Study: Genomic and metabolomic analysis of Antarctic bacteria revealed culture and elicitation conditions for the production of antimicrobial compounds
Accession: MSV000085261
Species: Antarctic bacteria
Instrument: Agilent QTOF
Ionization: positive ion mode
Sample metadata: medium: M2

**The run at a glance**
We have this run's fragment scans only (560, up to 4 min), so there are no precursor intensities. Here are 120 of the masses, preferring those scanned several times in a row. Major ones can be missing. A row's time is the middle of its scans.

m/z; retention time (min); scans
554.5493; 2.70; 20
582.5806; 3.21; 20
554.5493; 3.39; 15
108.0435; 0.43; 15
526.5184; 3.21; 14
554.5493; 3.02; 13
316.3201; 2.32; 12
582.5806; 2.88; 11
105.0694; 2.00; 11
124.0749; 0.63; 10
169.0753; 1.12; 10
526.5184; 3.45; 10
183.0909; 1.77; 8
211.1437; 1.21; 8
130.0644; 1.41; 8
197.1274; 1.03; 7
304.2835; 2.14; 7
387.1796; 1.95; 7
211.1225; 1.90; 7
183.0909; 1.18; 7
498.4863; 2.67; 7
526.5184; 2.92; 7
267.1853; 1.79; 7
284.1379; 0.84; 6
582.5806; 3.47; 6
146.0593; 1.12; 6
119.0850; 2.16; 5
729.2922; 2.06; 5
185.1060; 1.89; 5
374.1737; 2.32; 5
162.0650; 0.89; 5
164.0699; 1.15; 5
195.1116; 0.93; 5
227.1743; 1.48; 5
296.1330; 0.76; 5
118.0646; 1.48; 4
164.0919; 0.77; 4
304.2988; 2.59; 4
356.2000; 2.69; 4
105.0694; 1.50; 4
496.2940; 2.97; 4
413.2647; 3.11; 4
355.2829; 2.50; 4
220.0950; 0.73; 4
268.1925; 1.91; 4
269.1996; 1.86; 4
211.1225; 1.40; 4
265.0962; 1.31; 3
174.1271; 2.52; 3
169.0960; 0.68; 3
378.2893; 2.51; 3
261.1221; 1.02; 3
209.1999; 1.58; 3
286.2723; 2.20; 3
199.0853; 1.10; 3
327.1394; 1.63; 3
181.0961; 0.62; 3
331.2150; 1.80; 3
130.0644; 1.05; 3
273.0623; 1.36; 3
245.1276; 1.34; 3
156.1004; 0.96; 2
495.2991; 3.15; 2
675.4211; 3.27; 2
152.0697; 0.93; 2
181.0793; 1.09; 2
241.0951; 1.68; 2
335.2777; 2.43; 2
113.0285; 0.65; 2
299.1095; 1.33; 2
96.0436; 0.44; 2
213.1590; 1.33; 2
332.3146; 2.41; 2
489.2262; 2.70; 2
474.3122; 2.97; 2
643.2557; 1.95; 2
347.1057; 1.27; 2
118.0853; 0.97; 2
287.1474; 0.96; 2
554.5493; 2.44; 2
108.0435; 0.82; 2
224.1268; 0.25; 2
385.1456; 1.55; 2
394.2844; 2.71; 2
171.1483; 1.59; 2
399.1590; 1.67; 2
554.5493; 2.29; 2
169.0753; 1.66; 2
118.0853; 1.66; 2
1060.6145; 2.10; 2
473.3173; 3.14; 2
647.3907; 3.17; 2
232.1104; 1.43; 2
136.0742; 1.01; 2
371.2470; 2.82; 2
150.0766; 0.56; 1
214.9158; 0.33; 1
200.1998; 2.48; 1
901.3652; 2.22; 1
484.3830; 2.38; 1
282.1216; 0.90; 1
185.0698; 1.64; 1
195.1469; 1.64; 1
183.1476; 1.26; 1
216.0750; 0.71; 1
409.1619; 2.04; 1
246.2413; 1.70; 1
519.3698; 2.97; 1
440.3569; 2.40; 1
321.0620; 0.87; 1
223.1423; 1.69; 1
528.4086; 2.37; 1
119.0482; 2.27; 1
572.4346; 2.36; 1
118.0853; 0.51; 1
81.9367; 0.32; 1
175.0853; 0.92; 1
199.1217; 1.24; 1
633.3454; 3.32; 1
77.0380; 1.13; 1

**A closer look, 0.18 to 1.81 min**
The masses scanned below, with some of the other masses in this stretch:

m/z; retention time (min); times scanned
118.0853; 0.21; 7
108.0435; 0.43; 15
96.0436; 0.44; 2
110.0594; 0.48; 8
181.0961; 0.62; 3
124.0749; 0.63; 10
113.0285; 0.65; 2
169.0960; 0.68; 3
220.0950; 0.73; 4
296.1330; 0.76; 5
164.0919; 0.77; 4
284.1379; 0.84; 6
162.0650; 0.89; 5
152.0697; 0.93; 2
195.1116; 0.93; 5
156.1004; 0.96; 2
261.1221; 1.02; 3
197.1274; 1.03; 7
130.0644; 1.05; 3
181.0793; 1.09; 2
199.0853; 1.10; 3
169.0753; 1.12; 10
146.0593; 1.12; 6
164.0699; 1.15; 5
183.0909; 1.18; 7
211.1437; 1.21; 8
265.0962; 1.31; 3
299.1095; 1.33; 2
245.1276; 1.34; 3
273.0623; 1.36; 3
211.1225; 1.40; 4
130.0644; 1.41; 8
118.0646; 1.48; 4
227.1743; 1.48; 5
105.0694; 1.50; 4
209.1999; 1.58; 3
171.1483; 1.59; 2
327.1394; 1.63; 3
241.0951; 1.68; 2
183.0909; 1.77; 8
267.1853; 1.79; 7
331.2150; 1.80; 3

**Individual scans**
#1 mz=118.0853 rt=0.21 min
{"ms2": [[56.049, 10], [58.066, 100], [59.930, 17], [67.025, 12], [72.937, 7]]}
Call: The ion is C5H12NO2+.
Peak formulas, by exact mass: 56.049 C3H6N+ (loss of C2H6O2); 58.066 C3H8N+ (loss of C2H4O2)

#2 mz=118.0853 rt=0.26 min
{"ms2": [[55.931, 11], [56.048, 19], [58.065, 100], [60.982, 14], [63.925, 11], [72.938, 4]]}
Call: The ion is C5H12NO2+. Likely class: Carboxylic acids and derivatives.
Peak formulas, by exact mass: 56.048 C3H6N+ (loss of C2H6O2); 58.065 C3H8N+ (loss of C2H4O2)

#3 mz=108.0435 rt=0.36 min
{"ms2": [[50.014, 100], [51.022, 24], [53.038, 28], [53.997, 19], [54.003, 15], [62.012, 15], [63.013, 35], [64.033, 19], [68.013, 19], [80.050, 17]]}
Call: Likely formula C6H5NO ([M+H]+, ion C6H6NO+).
Peak formulas, by exact mass: 51.022 C4H3+ (loss of C2H3NO); 53.038 C4H5+ (loss of C2HNO); 53.997 C2NO+ (loss of C4H6); 68.013 C3H2NO+ (loss of C3H4); 80.050 C5H6N+ (loss of CO)
Structure candidates for C6H5NO [M+H]+, most likely first: 5-methylidenepyridin-2-one, C=C1C=CC(=O)N=C1 0.05; C=CC=CC(=O)C#N (in silico) 0.03; 3-methylidenepyridin-2-one, C=C1C=CC=NC1=O 0.03; none of these 0.89

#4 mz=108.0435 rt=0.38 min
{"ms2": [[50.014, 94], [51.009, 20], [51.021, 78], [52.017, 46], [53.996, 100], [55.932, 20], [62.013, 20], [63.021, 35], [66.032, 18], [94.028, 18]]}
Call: The ion is C6H6NO+.
Peak formulas, by exact mass: 51.021 C4H3+ (loss of C2H3NO); 52.017 C3H2N+ (loss of C3H4O); 53.996 C2NO+ (loss of C4H6); 63.021 C5H3+ (loss of CH3NO); 66.032 C4H4N+ (loss of C2H2O); 94.028 C5H4NO+ (loss of CH2)

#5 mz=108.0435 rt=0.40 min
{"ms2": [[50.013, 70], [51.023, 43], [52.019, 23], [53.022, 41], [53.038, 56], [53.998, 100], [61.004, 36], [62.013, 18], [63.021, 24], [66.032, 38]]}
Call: The ion is C6H6NO+.
Peak formulas, by exact mass: 51.023 C4H3+ (loss of C2H3NO); 53.038 C4H5+ (loss of C2HNO); 53.998 C2NO+ (loss of C4H6); 63.021 C5H3+ (loss of CH3NO)

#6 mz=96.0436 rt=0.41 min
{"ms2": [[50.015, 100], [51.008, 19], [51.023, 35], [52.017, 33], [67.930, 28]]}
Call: The ion is C5H6NO+.
Peak formulas, by exact mass: 51.023 C4H3+ (loss of CH3NO)

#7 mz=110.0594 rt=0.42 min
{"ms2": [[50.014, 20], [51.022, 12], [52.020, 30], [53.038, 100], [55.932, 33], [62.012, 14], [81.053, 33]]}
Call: The ion is C6H8NO+.
Peak formulas, by exact mass: 51.022 C4H3+ (loss of C2H5NO); 53.038 C4H5+ (loss of C2H3NO)

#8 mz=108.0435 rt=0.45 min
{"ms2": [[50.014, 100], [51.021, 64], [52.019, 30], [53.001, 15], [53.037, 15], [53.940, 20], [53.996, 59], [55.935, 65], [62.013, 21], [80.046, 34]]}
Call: Likely formula C6H5NO ([M+H]+, ion C6H6NO+).
Peak formulas, by exact mass: 51.021 C4H3+ (loss of C2H3NO); 53.001 C3HO+ (loss of C3H5N); 53.037 C4H5+ (loss of C2HNO); 53.996 C2NO+ (loss of C4H6)

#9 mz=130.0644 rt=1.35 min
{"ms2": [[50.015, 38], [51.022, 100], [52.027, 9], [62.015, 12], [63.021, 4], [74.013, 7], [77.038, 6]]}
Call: Level 2: Quinoline | C9H7N | [M+H]+ | c1ccc2ncccc2c1.
Peak formulas, by exact mass: 51.022 C4H3+ (loss of C5H5N); 77.038 C6H5+ phenyl

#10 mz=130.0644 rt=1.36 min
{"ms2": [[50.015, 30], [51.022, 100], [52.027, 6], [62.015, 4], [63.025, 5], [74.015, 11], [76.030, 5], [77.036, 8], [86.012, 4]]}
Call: Neutral formula C9H7N ([M+H]+); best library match Quinoline, SMILES c1ccnc2ccccc12.
Peak formulas, by exact mass: 51.022 C4H3+ (loss of C5H5N)

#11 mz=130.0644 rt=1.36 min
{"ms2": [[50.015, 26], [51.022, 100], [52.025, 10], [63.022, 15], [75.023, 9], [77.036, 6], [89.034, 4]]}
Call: Level 3: C9H7N | [M+H]+ | Quinoline or isomer | c1ccc2ncccc2c1.
Peak formulas, by exact mass: 51.022 C4H3+ (loss of C5H5N); 63.022 C5H3+ (loss of C4H5N)

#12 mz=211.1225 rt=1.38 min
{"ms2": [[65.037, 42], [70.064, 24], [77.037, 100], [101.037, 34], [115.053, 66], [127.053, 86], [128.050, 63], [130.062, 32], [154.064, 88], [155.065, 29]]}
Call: Likely formula C14H14N2 ([M+H]+, ion C14H15N2+).
Peak formulas, by exact mass: 65.037 C5H5+; 70.064 C4H8N+; 77.037 C6H5+; 101.037 C8H5+; 115.053 C9H7+ (loss of C5H8N2); 127.053 C10H7+ (loss of C4H8N2); 128.050 C9H6N+ (loss of C5H9N); 154.064 C11H8N+ (loss of C3H7N)
Structure candidates for C14H14N2 [M+H]+, most likely first: 1-propyl-9H-pyrido[3,4-b]indole, CCCc1nccc2c1[nH]c1ccccc12 0.41; none of these 0.59

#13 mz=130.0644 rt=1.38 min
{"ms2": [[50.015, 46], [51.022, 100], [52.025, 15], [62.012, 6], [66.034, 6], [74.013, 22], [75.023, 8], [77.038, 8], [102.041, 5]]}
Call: [M+H]+ of Quinoline (C9H7N); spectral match. c1ccc2ncccc2c1.
Peak formulas, by exact mass: 51.022 C4H3+ (loss of C5H5N); 77.038 C6H5+ phenyl

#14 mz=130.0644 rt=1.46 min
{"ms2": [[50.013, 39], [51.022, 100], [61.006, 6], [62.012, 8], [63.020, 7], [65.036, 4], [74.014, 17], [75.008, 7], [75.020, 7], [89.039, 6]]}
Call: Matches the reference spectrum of Quinoline. Formula C9H7N, ion [M+H]+, structure c1ccc2ncccc2c1.
Peak formulas, by exact mass: 51.022 C4H3+ (loss of C5H5N)

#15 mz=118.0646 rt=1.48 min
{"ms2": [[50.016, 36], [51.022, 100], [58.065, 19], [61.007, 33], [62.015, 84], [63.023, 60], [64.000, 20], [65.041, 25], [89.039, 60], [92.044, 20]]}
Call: The ion is C8H8N+.
Peak formulas, by exact mass: 51.022 C4H3+ (loss of C4H5N); 63.023 C5H3+ (loss of C3H5N); 89.039 C7H5+ (loss of CH3N)

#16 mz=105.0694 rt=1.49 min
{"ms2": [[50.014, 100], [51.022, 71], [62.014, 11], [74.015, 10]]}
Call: The ion is C8H9+.
Peak formulas, by exact mass: 51.022 C4H3+ (loss of C4H6)

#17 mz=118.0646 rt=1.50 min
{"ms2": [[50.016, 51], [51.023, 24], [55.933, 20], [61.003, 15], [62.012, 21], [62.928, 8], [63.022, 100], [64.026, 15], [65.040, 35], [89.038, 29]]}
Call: The ion is C8H8N+.
Peak formulas, by exact mass: 51.023 C4H3+ (loss of C4H5N); 63.022 C5H3+ (loss of C3H5N); 89.038 C7H5+ (loss of CH3N)

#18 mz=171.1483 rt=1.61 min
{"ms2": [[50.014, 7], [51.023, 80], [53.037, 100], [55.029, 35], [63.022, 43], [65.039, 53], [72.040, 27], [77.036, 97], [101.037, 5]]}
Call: Likely formula C9H18N2O ([M+H]+, ion C9H19N2O+).
Peak formulas, by exact mass: 51.023 C4H3+; 53.037 C4H5+; 55.029 C2H3N2+; 63.022 C5H3+; 65.039 C5H5+

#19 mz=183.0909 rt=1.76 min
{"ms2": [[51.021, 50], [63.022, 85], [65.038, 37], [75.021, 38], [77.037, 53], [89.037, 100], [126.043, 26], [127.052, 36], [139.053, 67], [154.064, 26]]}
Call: Likely formula C12H10N2 ([M+H]+, ion C12H11N2+).
Peak formulas, by exact mass: 51.021 C4H3+; 63.022 C5H3+; 65.038 C5H5+; 77.037 C6H5+; 89.037 C7H5+ (loss of C5H6N2); 139.053 C11H7+ (loss of CH4N2); 154.064 C11H8N+ (loss of CH3N)
Structure candidates for C12H10N2 [M+H]+, most likely first: 5,10-dihydrophenazine, c1ccc2c(c1)Nc1ccccc1N2 0.07; 9H-carbazol-3-amine, Nc1ccc2[nH]c3ccccc3c2c1 0.05; none of these 0.88

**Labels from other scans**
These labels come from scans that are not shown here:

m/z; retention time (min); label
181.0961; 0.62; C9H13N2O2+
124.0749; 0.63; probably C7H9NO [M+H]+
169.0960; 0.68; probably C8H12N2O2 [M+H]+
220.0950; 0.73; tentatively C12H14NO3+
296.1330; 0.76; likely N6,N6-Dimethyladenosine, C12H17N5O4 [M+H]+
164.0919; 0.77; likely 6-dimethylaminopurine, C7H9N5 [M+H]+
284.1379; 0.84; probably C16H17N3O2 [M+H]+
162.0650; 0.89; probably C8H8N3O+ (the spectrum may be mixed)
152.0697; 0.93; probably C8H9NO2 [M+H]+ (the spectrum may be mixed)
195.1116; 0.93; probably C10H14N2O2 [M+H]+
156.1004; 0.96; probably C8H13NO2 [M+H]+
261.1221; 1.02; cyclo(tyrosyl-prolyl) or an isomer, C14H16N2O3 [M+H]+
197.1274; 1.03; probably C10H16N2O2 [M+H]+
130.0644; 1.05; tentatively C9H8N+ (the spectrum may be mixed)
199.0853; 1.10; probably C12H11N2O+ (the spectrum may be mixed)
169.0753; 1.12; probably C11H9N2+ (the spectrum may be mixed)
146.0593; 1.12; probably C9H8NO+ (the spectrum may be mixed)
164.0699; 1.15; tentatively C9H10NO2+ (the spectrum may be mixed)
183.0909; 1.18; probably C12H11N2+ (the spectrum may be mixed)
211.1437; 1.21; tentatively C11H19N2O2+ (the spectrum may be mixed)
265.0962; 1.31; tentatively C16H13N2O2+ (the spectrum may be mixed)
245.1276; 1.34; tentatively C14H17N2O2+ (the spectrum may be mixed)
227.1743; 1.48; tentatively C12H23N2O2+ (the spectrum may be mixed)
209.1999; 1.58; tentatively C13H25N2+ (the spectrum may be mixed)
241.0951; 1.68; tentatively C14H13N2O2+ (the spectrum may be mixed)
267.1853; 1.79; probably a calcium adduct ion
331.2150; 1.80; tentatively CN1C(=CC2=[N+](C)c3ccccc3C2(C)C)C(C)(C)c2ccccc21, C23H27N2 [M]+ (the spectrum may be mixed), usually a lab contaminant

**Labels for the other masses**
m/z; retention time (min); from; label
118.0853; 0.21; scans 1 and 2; C5H12NO2+
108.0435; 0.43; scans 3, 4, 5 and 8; probably C6H5NO [M+H]+
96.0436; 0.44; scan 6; C5H6NO+
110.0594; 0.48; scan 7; C6H8NO+
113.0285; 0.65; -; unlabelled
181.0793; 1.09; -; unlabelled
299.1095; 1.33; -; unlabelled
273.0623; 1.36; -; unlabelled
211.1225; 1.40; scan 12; probably C14H14N2 [M+H]+
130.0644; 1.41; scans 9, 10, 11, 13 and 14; putatively Quinoline, C9H7N [M+H]+
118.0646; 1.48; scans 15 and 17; C8H8N+
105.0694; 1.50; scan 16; C8H9+
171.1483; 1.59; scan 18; probably C9H18N2O [M+H]+
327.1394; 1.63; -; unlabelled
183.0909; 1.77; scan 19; probably C12H10N2 [M+H]+